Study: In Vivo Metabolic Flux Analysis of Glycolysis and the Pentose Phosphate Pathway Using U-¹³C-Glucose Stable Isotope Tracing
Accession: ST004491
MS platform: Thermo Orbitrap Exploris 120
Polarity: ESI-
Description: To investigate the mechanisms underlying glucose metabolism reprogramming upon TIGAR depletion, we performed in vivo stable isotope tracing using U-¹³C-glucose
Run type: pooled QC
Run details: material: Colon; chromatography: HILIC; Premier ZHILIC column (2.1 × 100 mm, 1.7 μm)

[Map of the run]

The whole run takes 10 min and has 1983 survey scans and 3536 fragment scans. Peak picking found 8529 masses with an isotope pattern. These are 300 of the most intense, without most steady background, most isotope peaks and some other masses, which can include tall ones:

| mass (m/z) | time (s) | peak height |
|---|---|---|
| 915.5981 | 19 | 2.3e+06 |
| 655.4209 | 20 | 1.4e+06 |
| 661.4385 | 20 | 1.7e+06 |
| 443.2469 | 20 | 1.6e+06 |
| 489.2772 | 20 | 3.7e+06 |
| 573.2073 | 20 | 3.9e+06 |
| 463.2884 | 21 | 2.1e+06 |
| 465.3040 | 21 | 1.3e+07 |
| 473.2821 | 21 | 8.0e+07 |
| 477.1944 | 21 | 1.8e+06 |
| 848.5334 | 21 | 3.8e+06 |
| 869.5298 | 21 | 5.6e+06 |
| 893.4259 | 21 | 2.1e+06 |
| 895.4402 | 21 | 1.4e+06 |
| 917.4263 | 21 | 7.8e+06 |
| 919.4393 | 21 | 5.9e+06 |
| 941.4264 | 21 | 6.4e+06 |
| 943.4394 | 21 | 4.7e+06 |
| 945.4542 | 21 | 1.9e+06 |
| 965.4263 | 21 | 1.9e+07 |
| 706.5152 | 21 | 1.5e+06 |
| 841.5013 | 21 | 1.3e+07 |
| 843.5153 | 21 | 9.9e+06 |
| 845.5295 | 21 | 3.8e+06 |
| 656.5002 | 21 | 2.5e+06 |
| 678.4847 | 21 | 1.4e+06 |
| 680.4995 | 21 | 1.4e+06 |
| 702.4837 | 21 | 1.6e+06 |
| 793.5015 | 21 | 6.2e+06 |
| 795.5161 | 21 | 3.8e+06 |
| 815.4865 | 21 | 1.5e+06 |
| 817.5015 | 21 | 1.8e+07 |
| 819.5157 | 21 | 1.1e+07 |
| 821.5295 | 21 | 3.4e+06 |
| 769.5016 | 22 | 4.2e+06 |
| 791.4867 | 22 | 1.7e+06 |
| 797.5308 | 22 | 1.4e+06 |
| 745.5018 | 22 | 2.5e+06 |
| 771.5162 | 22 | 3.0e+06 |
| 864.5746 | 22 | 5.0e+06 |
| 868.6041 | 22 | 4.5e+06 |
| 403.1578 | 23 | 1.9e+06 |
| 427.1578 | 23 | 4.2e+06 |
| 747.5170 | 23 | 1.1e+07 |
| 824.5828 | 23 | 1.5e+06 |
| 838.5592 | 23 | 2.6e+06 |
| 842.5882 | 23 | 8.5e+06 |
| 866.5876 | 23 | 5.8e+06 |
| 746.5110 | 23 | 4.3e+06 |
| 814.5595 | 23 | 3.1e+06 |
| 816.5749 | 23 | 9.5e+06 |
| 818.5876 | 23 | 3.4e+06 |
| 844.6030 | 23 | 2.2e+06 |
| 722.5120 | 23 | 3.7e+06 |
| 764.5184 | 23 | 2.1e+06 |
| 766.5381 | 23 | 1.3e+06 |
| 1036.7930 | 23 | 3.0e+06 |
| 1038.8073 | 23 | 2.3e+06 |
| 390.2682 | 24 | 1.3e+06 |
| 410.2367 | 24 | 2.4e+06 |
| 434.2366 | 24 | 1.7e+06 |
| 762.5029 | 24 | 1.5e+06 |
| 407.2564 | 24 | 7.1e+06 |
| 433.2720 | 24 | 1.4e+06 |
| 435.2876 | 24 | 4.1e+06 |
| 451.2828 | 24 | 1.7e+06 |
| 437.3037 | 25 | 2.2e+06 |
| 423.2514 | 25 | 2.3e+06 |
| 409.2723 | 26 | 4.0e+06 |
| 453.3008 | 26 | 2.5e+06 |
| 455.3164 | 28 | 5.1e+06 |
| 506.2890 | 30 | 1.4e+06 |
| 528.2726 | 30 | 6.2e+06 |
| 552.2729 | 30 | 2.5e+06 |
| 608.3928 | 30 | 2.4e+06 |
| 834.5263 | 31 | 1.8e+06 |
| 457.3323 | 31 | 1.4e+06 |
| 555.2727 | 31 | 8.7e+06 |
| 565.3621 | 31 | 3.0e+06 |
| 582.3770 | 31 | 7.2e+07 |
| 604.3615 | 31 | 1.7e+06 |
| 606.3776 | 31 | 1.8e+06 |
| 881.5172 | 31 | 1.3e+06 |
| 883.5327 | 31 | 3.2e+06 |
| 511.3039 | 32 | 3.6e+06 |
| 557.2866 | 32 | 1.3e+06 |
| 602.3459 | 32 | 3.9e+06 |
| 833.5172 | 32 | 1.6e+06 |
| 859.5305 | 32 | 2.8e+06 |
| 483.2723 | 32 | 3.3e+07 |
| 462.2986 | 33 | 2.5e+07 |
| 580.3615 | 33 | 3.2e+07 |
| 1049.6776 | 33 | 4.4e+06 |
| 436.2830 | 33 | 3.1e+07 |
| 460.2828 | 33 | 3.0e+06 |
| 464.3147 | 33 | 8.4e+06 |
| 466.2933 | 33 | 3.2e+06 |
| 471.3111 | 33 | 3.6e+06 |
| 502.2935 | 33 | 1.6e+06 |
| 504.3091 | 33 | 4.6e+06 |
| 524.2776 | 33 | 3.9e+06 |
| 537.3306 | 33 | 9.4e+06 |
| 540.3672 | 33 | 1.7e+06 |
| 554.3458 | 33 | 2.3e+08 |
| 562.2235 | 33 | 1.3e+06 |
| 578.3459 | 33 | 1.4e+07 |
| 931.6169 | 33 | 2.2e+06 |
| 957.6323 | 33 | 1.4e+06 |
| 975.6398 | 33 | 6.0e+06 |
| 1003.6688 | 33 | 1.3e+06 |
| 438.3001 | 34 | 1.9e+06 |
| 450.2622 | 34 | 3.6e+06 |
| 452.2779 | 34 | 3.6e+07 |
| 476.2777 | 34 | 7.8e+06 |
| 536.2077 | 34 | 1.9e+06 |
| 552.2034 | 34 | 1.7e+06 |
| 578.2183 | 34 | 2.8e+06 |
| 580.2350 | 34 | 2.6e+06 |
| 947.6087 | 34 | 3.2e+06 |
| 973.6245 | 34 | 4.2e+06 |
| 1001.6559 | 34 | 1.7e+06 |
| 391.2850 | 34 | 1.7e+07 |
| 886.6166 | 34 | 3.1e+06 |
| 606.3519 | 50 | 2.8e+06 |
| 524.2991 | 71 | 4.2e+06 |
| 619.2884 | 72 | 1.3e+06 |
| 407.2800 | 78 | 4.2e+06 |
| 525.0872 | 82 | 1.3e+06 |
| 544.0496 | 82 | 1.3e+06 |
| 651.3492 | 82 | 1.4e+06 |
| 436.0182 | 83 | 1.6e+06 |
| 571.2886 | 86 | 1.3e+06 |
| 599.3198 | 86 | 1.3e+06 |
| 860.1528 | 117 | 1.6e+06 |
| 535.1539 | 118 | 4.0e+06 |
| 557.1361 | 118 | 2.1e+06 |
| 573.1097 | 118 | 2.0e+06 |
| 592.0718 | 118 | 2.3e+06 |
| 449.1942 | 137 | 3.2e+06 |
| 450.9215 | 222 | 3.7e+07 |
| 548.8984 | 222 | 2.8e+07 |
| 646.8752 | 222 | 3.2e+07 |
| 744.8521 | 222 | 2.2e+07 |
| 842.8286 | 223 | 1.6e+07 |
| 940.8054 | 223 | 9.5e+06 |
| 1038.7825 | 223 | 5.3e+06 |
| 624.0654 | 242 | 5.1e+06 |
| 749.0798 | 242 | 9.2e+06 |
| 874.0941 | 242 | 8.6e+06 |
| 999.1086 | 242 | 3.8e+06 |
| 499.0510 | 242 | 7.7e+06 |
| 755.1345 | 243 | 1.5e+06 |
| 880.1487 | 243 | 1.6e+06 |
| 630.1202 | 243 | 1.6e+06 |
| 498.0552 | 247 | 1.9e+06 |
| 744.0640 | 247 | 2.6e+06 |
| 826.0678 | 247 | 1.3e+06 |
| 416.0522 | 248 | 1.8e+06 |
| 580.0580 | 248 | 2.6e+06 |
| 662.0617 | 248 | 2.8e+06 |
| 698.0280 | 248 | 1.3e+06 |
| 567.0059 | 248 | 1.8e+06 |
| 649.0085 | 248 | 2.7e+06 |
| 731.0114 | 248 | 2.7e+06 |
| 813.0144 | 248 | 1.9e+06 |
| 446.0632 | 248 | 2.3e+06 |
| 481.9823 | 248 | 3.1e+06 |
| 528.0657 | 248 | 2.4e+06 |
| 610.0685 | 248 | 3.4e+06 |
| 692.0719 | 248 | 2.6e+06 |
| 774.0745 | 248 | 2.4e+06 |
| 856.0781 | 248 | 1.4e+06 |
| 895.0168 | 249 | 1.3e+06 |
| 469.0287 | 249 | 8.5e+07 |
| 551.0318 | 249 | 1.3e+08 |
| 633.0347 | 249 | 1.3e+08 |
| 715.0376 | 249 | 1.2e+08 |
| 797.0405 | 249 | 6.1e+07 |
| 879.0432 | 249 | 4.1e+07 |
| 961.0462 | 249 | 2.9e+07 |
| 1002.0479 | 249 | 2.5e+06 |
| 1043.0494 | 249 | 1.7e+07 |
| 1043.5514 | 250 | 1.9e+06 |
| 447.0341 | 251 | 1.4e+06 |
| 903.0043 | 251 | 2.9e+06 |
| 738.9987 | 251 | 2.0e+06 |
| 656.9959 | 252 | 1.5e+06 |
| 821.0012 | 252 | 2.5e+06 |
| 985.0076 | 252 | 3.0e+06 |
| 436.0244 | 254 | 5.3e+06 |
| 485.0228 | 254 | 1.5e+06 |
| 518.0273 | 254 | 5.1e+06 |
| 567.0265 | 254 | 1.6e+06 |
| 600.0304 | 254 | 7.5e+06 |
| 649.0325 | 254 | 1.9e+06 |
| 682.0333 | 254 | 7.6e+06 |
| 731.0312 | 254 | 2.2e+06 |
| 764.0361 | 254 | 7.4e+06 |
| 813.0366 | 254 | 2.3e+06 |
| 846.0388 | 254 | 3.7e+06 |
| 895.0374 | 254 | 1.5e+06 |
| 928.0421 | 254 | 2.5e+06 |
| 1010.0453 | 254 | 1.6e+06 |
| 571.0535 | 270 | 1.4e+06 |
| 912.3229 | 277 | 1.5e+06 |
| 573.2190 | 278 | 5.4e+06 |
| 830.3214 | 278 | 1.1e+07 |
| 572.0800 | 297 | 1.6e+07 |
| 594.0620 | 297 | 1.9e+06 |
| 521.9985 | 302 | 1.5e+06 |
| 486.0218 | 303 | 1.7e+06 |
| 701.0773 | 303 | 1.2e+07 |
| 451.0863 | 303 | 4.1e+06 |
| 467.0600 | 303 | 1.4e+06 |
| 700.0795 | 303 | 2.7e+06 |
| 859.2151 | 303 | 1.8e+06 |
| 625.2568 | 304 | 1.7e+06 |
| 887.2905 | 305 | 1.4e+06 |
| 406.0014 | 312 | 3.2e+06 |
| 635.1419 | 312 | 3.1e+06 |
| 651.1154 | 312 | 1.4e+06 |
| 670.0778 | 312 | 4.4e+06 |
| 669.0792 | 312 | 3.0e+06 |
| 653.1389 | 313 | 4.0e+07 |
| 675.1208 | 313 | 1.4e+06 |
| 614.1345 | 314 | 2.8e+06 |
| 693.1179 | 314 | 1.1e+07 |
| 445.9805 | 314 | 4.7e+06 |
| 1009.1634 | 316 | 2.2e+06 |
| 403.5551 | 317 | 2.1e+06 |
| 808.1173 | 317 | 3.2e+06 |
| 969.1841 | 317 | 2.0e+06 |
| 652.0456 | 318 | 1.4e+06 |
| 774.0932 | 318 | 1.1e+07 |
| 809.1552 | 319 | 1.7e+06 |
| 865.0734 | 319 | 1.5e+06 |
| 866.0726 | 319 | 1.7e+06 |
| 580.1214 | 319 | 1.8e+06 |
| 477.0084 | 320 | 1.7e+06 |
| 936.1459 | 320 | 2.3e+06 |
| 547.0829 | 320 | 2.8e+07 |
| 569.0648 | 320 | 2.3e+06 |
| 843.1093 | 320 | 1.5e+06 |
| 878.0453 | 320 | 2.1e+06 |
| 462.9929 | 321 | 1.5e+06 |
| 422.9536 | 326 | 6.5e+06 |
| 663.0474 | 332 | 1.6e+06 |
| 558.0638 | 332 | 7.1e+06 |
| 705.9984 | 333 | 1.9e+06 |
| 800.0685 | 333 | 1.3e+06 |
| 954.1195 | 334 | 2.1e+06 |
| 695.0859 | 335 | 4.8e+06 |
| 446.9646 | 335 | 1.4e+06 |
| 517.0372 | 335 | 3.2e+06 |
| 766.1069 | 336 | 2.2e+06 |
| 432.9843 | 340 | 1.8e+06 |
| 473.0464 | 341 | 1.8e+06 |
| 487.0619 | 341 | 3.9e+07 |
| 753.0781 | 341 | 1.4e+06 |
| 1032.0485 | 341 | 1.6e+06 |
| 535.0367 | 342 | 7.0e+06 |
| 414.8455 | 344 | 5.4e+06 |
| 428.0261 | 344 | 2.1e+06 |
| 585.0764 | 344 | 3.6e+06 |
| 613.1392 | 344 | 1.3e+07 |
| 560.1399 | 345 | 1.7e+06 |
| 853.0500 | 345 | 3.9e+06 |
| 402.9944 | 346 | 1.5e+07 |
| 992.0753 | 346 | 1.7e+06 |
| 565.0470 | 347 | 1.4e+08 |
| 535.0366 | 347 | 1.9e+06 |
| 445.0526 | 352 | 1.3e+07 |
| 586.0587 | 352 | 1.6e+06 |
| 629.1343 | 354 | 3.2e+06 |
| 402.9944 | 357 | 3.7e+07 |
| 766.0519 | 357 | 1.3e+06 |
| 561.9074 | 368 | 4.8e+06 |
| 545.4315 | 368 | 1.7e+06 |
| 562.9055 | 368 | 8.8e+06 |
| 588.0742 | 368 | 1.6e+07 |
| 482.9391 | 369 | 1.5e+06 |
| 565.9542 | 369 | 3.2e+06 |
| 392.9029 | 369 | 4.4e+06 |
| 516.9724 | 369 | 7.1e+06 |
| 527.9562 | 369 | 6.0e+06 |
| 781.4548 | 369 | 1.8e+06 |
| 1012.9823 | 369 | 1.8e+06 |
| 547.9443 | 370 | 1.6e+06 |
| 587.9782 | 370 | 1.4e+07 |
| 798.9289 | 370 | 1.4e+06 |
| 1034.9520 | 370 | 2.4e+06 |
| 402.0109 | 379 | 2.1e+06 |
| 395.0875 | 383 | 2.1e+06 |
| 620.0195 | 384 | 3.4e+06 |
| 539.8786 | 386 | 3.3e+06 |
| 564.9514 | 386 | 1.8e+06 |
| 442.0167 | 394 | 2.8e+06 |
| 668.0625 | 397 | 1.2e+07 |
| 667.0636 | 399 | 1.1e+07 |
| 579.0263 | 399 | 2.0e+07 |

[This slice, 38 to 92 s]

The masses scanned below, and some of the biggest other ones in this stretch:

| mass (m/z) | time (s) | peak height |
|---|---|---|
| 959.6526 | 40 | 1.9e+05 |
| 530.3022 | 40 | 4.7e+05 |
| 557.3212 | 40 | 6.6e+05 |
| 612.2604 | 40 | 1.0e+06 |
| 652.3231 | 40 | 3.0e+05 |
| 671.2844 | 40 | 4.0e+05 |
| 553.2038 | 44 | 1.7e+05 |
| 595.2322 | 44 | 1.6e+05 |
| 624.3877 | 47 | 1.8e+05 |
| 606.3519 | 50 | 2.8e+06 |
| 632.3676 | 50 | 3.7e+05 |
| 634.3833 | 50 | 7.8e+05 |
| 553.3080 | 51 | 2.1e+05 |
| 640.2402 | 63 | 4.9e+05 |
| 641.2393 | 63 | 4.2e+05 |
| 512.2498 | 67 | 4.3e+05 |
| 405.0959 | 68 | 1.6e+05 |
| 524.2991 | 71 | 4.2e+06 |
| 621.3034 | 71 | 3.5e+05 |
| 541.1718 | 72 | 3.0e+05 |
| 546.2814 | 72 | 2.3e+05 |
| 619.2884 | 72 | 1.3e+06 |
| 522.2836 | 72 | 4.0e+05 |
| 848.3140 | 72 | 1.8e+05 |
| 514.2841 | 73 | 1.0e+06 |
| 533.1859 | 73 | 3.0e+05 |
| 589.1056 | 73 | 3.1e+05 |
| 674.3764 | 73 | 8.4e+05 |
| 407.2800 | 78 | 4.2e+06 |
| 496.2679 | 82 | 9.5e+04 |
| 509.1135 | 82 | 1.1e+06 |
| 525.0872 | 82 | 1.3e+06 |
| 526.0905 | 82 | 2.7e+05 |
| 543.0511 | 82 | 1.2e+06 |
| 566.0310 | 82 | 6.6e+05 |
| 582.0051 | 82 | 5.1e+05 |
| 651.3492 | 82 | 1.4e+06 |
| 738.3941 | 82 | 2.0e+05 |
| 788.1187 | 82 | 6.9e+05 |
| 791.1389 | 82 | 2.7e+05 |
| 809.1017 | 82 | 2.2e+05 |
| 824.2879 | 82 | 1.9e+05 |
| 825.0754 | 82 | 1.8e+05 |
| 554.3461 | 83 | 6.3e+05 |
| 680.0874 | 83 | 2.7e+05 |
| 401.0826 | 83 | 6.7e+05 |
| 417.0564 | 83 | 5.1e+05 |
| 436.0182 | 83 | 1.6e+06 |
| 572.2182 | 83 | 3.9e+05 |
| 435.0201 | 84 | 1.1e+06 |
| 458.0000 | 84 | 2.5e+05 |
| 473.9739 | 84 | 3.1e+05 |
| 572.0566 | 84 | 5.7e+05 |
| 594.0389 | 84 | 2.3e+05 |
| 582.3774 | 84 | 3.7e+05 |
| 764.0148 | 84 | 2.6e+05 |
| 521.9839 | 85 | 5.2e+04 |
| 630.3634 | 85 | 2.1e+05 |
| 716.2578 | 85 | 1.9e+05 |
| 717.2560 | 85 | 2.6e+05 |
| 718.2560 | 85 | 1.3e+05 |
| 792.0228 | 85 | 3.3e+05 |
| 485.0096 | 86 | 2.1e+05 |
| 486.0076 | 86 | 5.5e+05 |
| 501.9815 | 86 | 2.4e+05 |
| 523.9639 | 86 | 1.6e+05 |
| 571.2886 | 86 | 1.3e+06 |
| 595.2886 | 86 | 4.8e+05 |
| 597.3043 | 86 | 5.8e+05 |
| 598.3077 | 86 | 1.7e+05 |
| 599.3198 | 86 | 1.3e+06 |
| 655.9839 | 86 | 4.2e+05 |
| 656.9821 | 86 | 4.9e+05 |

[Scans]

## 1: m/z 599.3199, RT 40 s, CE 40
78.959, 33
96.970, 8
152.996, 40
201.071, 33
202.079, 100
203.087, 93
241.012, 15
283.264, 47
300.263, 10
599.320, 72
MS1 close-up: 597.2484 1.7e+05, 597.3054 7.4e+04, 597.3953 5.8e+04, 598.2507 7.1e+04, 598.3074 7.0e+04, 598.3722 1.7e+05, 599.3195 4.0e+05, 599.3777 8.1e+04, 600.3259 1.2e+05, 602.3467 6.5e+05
[M-H]- of LPI 18:0, C27H53O12P (rule-based lipid annotation).
Fragment ions:
  599.320 C27H52O12P- precursor
  283.264 C18H35O2-
  241.012 C6H10O8P-
  152.996 C3H6O5P-
  96.970 H2O4P-
  78.959 O3P-

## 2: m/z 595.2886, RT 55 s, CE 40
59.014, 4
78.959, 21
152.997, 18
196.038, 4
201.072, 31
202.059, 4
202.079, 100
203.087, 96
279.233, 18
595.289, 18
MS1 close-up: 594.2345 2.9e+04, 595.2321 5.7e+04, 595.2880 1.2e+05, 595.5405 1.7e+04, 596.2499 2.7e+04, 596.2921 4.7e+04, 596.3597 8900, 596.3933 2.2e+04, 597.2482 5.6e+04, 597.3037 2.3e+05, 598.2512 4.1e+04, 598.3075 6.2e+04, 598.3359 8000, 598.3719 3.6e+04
A weak lead: LPI 18:2, C27H49O12P, [M-H]-. (p = 0.63).
Fragment ions:
  595.289 C27H48O12P- precursor
  279.233 C18H31O2-
  152.997 C3H6O5P-
  78.959 O3P-
  59.014 C2H3O2-

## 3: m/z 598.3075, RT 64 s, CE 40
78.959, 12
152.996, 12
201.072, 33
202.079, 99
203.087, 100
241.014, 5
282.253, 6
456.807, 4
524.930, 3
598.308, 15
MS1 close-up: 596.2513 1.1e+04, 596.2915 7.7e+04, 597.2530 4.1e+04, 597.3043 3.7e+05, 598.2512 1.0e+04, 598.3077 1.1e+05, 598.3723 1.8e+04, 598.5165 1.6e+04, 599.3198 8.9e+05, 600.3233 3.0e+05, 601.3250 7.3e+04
Probably LPI 18:1, C27H51O12P, as [M-H]-. The selected precursor is its M+1 isotope peak. (p = 0.83)

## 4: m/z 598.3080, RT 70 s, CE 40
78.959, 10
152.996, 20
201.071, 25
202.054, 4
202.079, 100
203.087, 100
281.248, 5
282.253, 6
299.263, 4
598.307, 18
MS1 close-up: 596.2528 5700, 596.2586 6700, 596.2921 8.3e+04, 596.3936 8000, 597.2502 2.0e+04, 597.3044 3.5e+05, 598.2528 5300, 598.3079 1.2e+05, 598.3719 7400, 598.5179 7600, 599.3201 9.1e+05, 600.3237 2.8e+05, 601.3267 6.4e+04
Probably LPI 18:1, C27H51O12P, as [M-H]-. The selected precursor is its M+1 isotope peak. (p = 0.83)

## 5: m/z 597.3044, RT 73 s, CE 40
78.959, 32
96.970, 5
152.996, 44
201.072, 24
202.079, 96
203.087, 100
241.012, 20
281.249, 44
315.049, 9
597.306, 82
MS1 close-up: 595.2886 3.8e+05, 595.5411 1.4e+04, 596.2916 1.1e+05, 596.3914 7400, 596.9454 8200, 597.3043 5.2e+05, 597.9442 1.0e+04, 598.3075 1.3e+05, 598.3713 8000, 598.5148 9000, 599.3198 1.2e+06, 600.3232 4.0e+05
[M-H]- of LPI 18:1, C27H51O12P (rule-based lipid annotation).
Fragment ions:
  597.306 C27H50O12P- precursor
  315.049 C9H16O10P-
  281.249 C18H33O2-
  241.012 C6H10O8P-
  152.996 C3H6O5P-
  96.970 H2O4P-
  78.959 O3P-

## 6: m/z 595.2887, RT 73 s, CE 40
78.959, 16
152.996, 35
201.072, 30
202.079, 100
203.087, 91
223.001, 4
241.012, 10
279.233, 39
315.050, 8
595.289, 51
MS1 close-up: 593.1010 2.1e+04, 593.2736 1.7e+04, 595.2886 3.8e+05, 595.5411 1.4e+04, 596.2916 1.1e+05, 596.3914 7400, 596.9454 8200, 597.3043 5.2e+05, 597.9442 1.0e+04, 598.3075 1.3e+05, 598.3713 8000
Level 3: LPI 18:2 | C27H49O12P | [M-H]-.
Fragment ions:
  595.289 C27H48O12P- precursor
  279.233 C18H31O2-
  241.012 C6H10O8P-
  223.001 C6H8O7P-
  152.996 C3H6O5P-
  78.959 O3P-

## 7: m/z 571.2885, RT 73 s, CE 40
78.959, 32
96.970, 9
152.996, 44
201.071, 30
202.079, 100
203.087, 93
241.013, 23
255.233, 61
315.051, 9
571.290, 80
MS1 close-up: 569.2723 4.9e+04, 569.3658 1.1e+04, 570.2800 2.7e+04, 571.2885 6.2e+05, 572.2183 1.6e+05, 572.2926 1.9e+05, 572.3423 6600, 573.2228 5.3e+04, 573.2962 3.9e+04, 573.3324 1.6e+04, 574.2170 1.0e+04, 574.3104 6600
lysophosphatidylinositol; LPI 16:0; C25H49O12P; [M-H]-.
Fragment ions:
  571.290 C25H48O12P- precursor
  255.233 C16H31O2-
  241.013 C6H10O8P-
  152.996 C3H6O5P-
  96.970 H2O4P-
  78.959 O3P-

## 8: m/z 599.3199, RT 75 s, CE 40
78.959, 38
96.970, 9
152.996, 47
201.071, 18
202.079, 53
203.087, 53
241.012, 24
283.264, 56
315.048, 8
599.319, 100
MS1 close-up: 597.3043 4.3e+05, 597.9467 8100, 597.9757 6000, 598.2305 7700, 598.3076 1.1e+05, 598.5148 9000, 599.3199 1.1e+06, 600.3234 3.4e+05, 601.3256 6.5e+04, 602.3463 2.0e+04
LPI 18:0, C27H53O12P, [M-H]-; lysophosphatidylinositol by its class-specific fragments.
Fragment ions:
  599.319 C27H52O12P- precursor
  315.048 C9H16O10P-
  283.264 C18H35O2-
  241.012 C6H10O8P-
  152.996 C3H6O5P-
  96.970 H2O4P-
  78.959 O3P-

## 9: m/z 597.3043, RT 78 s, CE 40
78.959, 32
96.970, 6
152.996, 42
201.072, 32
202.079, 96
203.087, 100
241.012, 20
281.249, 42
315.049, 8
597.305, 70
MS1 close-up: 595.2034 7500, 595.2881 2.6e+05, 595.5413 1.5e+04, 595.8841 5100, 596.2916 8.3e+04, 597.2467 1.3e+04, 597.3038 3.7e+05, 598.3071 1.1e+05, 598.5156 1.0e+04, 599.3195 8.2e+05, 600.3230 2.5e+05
Level 3: LPI 18:1 | C27H51O12P | [M-H]-.
Fragment ions:
  597.305 C27H50O12P- precursor
  315.049 C9H16O10P-
  281.249 C18H33O2-
  241.012 C6H10O8P-
  152.996 C3H6O5P-
  96.970 H2O4P-
  78.959 O3P-

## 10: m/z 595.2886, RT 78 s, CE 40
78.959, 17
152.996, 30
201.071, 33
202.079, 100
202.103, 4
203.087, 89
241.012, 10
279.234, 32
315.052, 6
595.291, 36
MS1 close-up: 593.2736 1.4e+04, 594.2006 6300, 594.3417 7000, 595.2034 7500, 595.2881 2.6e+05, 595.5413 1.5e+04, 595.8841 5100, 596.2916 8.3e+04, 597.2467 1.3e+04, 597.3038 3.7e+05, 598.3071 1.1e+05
Lipid: LPI 18:2 (C27H49O12P, [M-H]-).
Fragment ions:
  595.291 C27H48O12P- precursor
  279.234 C18H31O2-
  241.012 C6H10O8P-
  152.996 C3H6O5P-
  78.959 O3P-

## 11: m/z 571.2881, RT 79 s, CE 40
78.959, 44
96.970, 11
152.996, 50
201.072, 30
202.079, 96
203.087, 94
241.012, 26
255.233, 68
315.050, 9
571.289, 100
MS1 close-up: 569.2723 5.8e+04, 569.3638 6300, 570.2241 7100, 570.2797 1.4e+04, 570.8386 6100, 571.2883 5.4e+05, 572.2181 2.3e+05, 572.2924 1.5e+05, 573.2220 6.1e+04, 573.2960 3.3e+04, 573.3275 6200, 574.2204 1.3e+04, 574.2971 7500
Level 3: LPI 16:0 | C25H49O12P | [M-H]-.
Fragment ions:
  571.289 C25H48O12P- precursor
  255.233 C16H31O2-
  241.012 C6H10O8P-
  152.996 C3H6O5P-
  96.970 H2O4P-
  78.959 O3P-

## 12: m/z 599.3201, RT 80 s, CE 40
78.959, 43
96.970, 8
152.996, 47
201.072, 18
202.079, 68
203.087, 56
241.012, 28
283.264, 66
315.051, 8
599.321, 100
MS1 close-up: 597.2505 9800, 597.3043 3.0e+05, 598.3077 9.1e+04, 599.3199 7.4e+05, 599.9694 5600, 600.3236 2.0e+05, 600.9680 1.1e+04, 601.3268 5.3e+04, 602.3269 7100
Level 3: LPI 18:0 | C27H53O12P | [M-H]-. Branching and the place of the chain on the backbone are not determined.
Fragment ions:
  599.321 C27H52O12P- precursor
  283.264 C18H35O2-
  241.012 C6H10O8P-
  152.996 C3H6O5P-
  96.970 H2O4P-
  78.959 O3P-

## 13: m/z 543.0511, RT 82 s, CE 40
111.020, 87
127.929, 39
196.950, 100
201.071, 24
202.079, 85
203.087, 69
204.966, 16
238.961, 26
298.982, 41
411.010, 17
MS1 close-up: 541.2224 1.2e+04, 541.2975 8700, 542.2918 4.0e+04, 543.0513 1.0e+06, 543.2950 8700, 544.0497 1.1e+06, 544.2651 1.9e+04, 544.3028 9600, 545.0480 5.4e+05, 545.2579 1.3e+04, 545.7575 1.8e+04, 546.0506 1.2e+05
Reads as inorganic or metal-containing ion. (p = 0.65)

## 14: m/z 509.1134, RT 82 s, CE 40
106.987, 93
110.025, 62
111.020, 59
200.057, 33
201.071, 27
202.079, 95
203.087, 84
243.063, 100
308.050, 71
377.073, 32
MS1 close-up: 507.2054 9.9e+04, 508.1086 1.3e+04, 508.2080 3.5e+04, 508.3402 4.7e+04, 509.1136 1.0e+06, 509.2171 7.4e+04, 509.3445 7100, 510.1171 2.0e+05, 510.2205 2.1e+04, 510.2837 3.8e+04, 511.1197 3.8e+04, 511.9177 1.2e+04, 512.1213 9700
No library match. No confident formula. Losses from the precursor: C5H8O4 to 377.073. Small ions: 111.020 C4H3N2O2-, 110.025 C5H4NO2-.

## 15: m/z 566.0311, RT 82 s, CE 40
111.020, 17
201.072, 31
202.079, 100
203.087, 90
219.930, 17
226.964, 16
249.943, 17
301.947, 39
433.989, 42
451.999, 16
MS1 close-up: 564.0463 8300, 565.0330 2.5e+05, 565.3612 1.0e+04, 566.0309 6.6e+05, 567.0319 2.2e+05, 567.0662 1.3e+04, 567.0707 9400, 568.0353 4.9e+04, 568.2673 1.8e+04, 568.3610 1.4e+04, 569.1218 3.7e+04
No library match. No confident formula. Losses from the precursor: C5H8O4 to 433.989. Small ions: 111.020 C4H3N2O2-.

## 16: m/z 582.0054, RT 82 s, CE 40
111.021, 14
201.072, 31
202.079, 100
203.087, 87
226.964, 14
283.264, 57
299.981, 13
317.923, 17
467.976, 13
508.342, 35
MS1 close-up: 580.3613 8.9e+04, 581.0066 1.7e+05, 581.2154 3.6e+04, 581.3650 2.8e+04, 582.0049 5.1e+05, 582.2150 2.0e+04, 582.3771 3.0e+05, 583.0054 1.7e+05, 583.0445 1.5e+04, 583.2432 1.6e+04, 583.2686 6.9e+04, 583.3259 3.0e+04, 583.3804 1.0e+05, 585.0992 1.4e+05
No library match. No confident formula.

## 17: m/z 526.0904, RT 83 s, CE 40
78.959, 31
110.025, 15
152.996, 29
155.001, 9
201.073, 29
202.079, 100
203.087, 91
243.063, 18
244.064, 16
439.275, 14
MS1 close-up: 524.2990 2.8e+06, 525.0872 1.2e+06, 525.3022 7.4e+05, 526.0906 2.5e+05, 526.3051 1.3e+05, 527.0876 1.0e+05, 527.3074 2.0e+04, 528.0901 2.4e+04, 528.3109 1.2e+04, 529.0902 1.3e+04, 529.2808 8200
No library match. No confident formula. Small ions: 110.025 C5H4NO2-.

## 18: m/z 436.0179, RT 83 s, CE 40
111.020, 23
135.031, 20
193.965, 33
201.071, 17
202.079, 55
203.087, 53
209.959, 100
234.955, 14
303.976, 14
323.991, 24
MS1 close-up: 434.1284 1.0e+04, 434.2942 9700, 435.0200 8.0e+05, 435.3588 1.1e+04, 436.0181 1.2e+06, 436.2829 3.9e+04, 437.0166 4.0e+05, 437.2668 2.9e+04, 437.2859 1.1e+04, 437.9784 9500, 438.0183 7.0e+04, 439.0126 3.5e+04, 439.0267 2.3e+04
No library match. No confident formula. Losses from the precursor: C5H8O4 to 303.976. Small ions: 135.031 C5H3N4O-, 111.020 C4H3N2O2-.

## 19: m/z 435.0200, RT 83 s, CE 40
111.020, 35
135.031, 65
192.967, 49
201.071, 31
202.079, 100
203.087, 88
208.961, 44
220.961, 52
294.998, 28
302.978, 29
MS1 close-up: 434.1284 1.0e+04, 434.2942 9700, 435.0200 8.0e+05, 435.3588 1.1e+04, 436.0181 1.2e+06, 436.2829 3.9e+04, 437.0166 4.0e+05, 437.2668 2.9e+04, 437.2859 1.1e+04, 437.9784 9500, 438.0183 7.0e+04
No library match. Ranked ion formulas (unconfirmed): C13H16N4O7PS2-, score 0.14. Losses from the precursor: C5H8O4 to 302.978. Small ions: 135.031 C5H3N4O-, 111.020 C4H3N2O2-.

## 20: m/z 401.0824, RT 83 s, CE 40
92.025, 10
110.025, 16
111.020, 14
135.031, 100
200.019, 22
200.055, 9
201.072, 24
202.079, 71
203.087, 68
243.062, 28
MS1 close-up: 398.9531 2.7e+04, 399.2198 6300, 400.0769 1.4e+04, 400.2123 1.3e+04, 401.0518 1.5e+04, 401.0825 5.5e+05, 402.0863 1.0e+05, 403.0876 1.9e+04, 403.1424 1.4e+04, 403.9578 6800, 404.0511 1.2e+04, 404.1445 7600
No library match. Ranked ion formulas (unconfirmed): C14H12F3N6O5-, score 0.30. Small ions: 135.031 C5H3N4O-, 111.020 C4H3N2O2-, 110.025 C5H4NO2-, 92.025 C4H2N3-.

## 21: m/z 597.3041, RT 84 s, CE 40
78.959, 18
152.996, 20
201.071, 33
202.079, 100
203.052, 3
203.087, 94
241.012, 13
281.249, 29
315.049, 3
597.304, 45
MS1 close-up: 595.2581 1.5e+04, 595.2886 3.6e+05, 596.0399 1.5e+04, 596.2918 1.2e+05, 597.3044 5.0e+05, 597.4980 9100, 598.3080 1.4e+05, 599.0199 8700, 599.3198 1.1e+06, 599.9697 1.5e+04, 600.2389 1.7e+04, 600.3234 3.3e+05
Level 3: LPI 18:1 | C27H51O12P | [M-H]-.
Fragment ions:
  597.304 C27H50O12P- precursor
  281.249 C18H33O2-
  241.012 C6H10O8P-
  152.996 C3H6O5P-
  78.959 O3P-

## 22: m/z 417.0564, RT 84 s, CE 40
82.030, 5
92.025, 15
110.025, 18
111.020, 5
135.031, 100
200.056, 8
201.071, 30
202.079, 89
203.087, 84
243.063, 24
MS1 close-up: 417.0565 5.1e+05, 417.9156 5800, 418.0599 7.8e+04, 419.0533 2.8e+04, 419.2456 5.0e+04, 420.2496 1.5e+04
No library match. Ranked ion formulas (unconfirmed): C12H14N6O9P-, score 0.25. Small ions: 135.031 C5H3N4O-, 110.025 C5H4NO2-, 92.025 C4H2N3-.

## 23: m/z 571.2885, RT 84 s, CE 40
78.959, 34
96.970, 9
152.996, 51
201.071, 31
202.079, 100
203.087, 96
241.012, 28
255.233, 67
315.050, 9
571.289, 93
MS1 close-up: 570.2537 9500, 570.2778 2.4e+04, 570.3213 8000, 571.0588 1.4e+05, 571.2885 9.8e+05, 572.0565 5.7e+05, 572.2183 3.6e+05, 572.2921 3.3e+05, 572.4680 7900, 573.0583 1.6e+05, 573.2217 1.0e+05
Level 3: LPI 16:0 | C25H49O12P | [M-H]-.
Fragment ions:
  571.289 C25H48O12P- precursor
  255.233 C16H31O2-
  241.012 C6H10O8P-
  152.996 C3H6O5P-
  96.970 H2O4P-
  78.959 O3P-

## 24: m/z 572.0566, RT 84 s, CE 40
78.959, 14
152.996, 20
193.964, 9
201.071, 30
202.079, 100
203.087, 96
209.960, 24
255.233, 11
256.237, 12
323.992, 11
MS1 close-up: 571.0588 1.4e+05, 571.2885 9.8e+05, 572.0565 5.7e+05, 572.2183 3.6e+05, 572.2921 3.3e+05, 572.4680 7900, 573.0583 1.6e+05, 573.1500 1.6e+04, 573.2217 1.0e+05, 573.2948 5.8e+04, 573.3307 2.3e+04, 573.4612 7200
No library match. No confident formula. The spectrum may be mixed.

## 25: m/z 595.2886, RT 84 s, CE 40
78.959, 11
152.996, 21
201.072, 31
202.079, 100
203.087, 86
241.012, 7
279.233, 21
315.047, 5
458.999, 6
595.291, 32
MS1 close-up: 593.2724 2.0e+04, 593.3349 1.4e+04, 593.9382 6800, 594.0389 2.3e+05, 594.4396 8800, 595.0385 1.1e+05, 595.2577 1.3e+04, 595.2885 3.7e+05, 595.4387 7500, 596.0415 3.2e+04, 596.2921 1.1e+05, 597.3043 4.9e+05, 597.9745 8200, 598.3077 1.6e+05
Level 3: LPI 18:2 | C27H49O12P | [M-H]-.
Fragment ions:
  595.291 C27H48O12P- precursor
  279.233 C18H31O2-
  241.012 C6H10O8P-
  152.996 C3H6O5P-
  78.959 O3P-

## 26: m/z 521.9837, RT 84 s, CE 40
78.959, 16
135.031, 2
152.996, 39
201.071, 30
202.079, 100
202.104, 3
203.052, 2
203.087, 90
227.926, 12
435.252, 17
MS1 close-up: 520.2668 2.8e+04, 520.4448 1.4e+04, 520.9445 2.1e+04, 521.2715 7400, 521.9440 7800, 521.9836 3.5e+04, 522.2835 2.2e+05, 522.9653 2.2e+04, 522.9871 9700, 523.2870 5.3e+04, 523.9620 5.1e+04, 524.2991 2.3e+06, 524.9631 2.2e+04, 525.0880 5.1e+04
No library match. Ranked ion formulas (unconfirmed): C16H14NO15P2-, score 0.55. Assuming C16H14NO15P2-: assigned product ions: 152.996 C3H6O5P-, 78.959 O3P-. The spectrum may be mixed.

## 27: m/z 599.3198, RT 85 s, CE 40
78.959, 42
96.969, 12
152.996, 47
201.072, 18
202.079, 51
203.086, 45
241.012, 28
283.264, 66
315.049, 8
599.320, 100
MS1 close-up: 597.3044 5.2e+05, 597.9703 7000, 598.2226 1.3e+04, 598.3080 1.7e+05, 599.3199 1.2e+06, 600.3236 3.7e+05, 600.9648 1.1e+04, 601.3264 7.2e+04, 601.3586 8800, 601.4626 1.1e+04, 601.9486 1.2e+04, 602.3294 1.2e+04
LPI 18:0, C27H53O12P, [M-H]-; lysophosphatidylinositol by its class-specific fragments.
Fragment ions:
  599.320 C27H52O12P- precursor
  315.049 C9H16O10P-
  283.264 C18H35O2-
  241.012 C6H10O8P-
  152.996 C3H6O5P-
  96.969 H2O4P-
  78.959 O3P-

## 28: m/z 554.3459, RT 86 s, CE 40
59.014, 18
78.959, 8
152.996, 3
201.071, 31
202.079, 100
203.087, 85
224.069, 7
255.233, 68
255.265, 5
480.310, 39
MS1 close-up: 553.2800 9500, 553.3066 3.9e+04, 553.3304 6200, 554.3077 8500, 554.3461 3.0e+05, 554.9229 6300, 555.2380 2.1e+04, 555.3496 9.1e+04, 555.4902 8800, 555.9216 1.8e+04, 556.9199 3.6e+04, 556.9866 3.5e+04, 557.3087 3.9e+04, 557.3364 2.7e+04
Ion formula C26H53NO9P-; adduct and structure open. (p = 1.00). Class: Glycerophospholipids.
Fragment ions:
  480.310 C23H47NO7P- (C3H6O2 lost)
  255.233 C16H31O2-
  224.069 C7H15NO5P-
  78.959 O3P-
  59.014 C2H3O2-

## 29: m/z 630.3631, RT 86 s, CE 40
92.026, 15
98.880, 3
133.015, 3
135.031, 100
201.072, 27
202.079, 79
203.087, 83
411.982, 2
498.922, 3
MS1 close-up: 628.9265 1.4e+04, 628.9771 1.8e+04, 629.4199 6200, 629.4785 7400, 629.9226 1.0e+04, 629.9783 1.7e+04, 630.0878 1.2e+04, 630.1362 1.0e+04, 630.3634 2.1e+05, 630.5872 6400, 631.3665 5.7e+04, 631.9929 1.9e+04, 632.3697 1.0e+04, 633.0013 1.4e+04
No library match. Ranked ion formulas (unconfirmed): C29H53N5O8P-, score 0.67. Top candidate: [M-H]- of C29H54N5O8P. Assuming C29H53N5O8P-: peaks explained: 135.031 C5H3N4O-, 92.026 C4H2N3-.

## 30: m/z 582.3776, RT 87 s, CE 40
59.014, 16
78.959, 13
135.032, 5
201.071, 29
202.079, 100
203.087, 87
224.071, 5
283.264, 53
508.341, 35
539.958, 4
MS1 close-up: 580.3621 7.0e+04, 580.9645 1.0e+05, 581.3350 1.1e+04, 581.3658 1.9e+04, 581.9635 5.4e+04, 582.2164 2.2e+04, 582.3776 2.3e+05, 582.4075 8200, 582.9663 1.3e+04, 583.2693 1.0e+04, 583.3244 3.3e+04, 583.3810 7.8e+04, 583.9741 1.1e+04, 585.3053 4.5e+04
Probably LPC 18:0, C26H54NO7P, as [M+CH3COO]-. (p = 0.78).
Fragment ions:
  508.341 C25H51NO7P- (C3H6O2 lost)
  283.264 C18H35O2-
  224.071 C14H10NO2-
  78.959 O3P-
  59.014 C2H3O2-

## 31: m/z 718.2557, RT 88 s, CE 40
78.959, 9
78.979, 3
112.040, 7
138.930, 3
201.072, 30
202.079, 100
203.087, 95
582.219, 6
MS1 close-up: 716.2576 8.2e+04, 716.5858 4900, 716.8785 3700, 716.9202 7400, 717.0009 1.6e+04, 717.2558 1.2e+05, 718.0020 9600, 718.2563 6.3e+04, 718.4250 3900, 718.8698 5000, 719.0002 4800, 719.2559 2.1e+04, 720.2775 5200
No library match. Ranked ion formulas (unconfirmed): C31H44NO18-, score 0.89; C42H41NO8P-, score 0.11. Top candidate: [M-H]- of C31H45NO18. Assuming C31H44NO18-: fragments: 582.219 C27H36NO13-, 112.040 C5H6NO2-.

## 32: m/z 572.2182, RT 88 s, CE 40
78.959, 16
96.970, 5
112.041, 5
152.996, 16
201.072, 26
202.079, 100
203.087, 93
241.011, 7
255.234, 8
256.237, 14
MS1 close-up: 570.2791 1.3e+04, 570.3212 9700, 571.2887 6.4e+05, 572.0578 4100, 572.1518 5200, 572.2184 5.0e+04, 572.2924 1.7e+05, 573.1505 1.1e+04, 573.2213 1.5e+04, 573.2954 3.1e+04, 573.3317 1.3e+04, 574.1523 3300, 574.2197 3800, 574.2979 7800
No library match. No confident formula. The spectrum may be mixed.

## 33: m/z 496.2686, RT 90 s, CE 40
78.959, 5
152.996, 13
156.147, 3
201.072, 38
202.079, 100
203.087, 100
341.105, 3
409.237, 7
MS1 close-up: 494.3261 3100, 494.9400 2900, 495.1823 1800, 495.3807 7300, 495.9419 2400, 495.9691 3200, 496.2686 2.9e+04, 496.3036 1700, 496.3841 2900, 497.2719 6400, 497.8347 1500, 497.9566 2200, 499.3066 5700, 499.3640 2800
A weak lead: LPS 16:0, C22H44NO9P, [M-H]-. (p = 0.65).
Fragment ions:
  409.237 C19H38O7P- (C3H5NO2 lost)
  152.996 C3H6O5P-
  78.959 O3P-

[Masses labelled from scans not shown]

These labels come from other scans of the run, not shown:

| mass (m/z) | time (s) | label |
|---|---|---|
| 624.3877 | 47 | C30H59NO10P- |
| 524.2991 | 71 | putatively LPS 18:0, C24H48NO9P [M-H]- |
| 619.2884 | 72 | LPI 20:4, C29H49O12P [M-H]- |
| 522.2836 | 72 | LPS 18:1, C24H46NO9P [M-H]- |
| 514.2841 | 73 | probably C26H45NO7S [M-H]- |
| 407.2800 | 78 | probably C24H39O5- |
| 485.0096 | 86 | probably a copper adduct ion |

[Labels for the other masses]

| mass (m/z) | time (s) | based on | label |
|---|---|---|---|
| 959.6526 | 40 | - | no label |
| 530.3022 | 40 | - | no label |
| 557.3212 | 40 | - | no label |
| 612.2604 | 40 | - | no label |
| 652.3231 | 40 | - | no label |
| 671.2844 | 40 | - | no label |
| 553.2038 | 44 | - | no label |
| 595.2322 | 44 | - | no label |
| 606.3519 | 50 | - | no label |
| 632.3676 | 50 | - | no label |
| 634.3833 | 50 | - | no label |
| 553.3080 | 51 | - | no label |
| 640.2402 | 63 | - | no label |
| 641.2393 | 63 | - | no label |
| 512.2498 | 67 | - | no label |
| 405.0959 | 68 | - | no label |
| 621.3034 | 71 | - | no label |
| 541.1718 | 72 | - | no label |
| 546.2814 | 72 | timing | probably [M+Na-2H]- of the molecule that gives 524.2991 (putatively LPS 18:0) |
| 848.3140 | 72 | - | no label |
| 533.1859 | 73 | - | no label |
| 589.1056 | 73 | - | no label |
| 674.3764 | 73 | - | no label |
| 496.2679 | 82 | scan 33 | tentatively LPS 16:0, C22H44NO9P [M-H]- |
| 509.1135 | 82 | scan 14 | no label |
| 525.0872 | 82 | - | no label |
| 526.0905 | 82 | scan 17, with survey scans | probably an isotope peak of 525.0872 |
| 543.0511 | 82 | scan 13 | probably an inorganic or metal-containing ion |
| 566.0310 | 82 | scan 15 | no label |
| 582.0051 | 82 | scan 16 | no label |
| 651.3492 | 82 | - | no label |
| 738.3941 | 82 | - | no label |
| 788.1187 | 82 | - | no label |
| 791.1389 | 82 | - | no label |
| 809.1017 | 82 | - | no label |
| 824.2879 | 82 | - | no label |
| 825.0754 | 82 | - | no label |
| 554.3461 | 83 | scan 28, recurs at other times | C26H53NO9P- (perhaps background, or a peak's tail) |
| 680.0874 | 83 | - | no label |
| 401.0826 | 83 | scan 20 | no label |
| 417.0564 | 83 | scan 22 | no label |
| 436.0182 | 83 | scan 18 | no label |
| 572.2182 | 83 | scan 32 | no label |
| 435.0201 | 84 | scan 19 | no label |
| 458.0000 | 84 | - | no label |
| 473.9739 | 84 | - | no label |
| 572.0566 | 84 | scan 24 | no label |
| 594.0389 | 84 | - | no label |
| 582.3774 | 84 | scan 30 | likely LPC 18:0, C26H54NO7P [M+CH3COO]- |
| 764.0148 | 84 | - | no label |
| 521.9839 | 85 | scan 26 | no label |
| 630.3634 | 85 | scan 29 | no label |
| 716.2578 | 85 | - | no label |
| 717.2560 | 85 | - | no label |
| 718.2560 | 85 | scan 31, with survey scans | probably an isotope peak of 716.2578 |
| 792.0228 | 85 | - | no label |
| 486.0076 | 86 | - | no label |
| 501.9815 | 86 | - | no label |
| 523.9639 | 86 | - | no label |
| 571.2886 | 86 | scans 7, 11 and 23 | LPI 16:0, C25H49O12P [M-H]- |
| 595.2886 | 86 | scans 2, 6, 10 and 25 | LPI 18:2, C27H49O12P [M-H]- |
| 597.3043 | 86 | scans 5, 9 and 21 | LPI 18:1, C27H51O12P [M-H]- |
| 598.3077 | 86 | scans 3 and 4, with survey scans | probably an isotope peak of 597.3043 |
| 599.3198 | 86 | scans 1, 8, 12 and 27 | LPI 18:0, C27H53O12P [M-H]- |
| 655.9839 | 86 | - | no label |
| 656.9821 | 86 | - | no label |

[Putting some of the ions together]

- At 71 s, 2 masses probably come from one molecule, putatively LPS 18:0 (C24H48NO9P): 524.2991 [M-H]- and 546.2814 [M+Na-2H]-.